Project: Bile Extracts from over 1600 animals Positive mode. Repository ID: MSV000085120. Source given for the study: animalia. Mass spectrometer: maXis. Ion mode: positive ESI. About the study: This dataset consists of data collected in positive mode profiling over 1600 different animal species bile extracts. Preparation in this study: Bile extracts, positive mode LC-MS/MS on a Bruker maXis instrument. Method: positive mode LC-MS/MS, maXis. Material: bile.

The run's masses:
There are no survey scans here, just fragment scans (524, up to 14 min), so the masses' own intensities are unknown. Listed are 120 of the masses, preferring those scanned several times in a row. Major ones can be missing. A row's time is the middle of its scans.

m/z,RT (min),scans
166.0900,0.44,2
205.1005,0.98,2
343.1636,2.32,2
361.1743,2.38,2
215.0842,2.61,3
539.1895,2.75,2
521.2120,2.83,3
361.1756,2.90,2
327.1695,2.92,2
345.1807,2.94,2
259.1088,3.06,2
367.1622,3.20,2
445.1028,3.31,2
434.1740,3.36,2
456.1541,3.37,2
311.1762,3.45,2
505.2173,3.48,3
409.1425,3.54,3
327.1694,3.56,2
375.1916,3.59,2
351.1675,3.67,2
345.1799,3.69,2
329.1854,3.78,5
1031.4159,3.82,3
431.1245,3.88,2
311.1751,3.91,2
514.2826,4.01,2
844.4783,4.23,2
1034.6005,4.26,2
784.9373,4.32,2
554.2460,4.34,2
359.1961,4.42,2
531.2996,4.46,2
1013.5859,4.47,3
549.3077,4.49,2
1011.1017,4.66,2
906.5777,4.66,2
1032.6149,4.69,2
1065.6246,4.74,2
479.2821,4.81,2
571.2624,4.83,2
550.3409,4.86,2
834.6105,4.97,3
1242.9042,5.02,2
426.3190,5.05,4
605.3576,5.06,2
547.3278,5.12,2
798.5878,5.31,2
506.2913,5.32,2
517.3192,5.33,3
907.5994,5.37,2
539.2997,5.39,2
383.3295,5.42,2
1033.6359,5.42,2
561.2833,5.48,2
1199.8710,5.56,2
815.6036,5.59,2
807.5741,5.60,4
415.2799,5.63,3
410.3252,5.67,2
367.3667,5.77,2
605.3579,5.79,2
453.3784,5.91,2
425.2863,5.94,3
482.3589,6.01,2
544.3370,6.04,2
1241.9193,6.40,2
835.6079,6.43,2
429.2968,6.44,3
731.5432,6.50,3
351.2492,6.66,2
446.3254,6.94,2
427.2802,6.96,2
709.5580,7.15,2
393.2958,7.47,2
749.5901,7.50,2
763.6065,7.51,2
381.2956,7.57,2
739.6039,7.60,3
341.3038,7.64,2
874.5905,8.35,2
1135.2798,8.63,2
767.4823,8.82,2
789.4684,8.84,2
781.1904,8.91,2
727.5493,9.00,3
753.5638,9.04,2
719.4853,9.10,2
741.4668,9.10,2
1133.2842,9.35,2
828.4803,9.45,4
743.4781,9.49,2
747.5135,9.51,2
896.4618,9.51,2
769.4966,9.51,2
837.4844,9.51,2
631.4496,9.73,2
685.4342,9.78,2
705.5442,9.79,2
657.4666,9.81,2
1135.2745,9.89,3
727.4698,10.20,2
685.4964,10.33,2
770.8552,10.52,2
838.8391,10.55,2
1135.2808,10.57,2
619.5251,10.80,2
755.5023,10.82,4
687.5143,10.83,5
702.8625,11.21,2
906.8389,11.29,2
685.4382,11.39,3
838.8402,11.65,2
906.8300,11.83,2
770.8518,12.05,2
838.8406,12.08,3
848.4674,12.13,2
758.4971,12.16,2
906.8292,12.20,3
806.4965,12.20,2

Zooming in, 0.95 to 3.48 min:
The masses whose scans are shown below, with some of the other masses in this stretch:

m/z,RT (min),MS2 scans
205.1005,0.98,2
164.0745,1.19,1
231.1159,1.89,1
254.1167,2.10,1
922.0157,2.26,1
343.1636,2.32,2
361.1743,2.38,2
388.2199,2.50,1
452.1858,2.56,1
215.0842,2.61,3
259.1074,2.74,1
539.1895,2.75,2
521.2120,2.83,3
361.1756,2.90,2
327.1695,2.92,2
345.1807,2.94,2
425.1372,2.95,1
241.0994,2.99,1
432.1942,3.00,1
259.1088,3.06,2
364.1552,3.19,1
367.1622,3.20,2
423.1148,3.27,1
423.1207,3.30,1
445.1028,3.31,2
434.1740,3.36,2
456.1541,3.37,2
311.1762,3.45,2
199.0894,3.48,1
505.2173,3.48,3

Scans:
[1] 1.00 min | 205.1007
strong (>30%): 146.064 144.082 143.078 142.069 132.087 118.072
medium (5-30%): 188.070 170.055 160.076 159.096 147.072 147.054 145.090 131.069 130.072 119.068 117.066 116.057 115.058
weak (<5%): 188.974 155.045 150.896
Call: Precursor loses CH2O2 to 159.096.

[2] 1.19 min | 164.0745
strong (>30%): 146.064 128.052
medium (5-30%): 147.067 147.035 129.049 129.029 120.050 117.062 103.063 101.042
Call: Best ion formula, uncertain: C6H14NO2S+. Another ion of the same compound would help confirm this.

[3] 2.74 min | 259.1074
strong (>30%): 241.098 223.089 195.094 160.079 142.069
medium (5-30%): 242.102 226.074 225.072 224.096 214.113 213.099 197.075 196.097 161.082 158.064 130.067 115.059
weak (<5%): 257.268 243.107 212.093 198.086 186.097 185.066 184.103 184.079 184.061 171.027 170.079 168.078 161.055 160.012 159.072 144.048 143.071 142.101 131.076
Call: Best ion formula, uncertain: C14H15N2O3+. The call may need more than this one scan. Much of the strong signal is not assigned to this ion.

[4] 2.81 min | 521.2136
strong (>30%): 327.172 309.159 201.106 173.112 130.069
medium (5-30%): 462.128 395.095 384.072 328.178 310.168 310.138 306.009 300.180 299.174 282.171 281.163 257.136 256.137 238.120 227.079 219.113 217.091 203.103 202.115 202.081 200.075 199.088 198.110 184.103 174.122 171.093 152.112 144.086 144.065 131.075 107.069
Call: Small ions: 174.122 C7H16N3O2+, 144.065 C6H10NO3+, 107.069 C4H11O3+.

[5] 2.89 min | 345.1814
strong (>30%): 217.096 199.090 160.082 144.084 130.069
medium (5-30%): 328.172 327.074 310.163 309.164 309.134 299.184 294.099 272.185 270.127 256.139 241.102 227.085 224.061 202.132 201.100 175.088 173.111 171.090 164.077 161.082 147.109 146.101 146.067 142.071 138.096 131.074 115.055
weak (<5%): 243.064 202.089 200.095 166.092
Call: Best ion formula, uncertain: C19H25N2O4+. Much of the strong signal is not assigned to this ion.

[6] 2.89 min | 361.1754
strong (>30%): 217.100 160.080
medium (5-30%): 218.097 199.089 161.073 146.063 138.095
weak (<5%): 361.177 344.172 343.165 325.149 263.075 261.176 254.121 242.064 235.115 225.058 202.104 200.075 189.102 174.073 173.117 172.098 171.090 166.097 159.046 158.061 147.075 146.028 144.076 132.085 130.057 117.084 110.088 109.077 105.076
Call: Ion C19H25N2O5+, likely [M+H]+ of C19H24N2O5; structure open. Much of the strong signal is not assigned to this ion.

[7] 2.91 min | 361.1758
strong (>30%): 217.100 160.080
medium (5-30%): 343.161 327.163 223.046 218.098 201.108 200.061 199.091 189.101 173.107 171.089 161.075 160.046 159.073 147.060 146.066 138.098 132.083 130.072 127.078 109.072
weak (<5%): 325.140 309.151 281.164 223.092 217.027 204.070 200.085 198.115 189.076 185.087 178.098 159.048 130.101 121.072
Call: Best ion formula, uncertain: C19H25N2O5+. Much of the strong signal is not assigned to this ion.

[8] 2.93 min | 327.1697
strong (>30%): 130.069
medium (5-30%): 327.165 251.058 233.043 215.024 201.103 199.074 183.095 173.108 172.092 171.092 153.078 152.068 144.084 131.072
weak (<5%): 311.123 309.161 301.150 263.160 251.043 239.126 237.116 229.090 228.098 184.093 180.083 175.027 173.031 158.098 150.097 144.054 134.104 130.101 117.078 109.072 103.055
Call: Best ion formula, uncertain: C19H23N2O3+. Much of the strong signal is not assigned to this ion.

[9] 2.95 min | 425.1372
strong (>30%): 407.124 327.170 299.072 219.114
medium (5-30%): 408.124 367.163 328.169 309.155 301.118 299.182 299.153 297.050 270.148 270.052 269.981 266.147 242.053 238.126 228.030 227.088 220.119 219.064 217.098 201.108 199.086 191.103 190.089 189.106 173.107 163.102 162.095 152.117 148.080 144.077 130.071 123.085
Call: Best ion formula, uncertain: C19H25N2O7S+. (p = 0.66).
Possible structures for C19H24N2O7S [M+H]+ (probability): O=C(C1CCC(OS(=O)(=O)O)CC1)N1CC(=O)N2CC(O)c3ccccc3C2C1 (in silico): 0.13; other: 0.87
Peak formulas, by exact mass: 148.080: C6H14NOS+; 162.095: C7H16NOS+; 173.107: C11H13N2+; 189.106: C8H17N2OS+; 190.089: C8H16NO2S+; 191.103: C7H15N2O4+; 199.086: C12H11N2O+; 217.098: C12H13N2O2+; 219.064: C12H11O4+; 219.114: C12H15N2O2+; 238.126: C13H20NOS+; 270.148: C17H20NO2+; 299.072: C17H15O3S+; 301.118: C16H17N2O4+; 309.155: C16H23NO5+•; 327.170: C19H23N2O3+ loss of H2O4S; 367.163: C18H25NO7+•; 407.124: C19H23N2O6S+ loss of H2O

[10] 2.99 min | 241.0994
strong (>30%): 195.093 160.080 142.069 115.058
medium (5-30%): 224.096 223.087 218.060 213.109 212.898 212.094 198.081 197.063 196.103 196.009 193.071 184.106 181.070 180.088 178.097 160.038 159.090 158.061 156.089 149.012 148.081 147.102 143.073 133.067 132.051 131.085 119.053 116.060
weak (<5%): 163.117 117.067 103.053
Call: Precursor loses CH2O2 to 195.093. Small ions: 131.085 C10H11+.

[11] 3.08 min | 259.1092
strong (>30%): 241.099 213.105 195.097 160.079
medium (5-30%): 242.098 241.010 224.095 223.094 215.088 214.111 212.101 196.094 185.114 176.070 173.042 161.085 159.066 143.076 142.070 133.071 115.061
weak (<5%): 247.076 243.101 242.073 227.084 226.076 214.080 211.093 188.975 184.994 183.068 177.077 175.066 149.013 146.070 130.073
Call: Candidate ion formulas, none certain: C11H19N2O3S+ 0.32. Precursor loses H2O to 241.099, CH2O2 to 213.105.

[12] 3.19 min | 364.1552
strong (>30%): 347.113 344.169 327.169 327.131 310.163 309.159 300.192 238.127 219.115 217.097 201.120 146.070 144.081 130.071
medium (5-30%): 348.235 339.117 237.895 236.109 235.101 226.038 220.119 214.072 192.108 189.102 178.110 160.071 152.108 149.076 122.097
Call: Small ions: 144.081 C10H10N+, 122.097 C8H12N+.

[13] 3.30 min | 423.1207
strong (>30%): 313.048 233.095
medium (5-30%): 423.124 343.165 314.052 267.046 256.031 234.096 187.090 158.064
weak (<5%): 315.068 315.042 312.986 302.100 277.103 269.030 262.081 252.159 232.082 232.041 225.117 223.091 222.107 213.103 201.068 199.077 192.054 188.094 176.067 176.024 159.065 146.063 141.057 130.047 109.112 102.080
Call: Candidate ion formulas, none certain: C19H23N2O7S+ 0.23.

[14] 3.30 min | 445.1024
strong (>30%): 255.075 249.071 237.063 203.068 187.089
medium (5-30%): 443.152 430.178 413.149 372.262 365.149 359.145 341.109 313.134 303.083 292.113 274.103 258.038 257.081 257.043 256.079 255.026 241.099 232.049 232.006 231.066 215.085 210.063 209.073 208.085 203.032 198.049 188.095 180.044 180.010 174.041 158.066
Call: Candidate ion formulas, none certain: C16H21N4O9S+ 0.12.

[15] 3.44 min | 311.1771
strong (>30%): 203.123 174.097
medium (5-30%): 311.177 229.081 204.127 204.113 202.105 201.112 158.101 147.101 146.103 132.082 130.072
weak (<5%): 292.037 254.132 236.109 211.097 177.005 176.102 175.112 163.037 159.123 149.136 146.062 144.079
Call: Composition C19H23N2O2+; not identified further. A better scan would help confirm this. Much of the strong signal is not assigned to this ion.

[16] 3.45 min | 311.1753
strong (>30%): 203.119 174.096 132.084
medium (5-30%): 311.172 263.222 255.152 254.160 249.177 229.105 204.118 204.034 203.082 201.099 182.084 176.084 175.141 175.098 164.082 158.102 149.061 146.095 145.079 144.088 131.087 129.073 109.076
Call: Ion C19H23N2O2+, likely [M+H]+ of C19H22N2O2; structure open.

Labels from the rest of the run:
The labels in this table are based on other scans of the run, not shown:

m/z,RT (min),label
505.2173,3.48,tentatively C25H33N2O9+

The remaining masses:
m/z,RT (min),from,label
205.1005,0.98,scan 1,unlabelled
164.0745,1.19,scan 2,tentatively C6H14NO2S+
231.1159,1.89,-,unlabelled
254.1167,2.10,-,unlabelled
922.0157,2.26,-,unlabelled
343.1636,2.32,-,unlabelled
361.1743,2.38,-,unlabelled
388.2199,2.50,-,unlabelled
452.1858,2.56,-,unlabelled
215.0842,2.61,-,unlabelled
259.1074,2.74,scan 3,tentatively C14H15N2O3+ (the spectrum may be mixed)
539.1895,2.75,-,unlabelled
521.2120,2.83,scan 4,unlabelled
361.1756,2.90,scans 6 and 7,probably C19H24N2O5 [M+H]+ (the spectrum may be mixed)
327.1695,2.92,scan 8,tentatively C19H23N2O3+ (the spectrum may be mixed)
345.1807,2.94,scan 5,tentatively C19H25N2O4+ (the spectrum may be mixed)
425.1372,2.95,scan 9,tentatively C19H25N2O7S+
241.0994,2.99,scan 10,unlabelled
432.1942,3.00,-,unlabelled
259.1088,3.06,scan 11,unlabelled
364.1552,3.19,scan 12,unlabelled
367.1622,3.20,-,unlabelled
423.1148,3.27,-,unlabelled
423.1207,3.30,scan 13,unlabelled
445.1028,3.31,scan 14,unlabelled
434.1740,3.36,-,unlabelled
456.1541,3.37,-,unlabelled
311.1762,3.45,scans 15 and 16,probably C19H22N2O2 [M+H]+
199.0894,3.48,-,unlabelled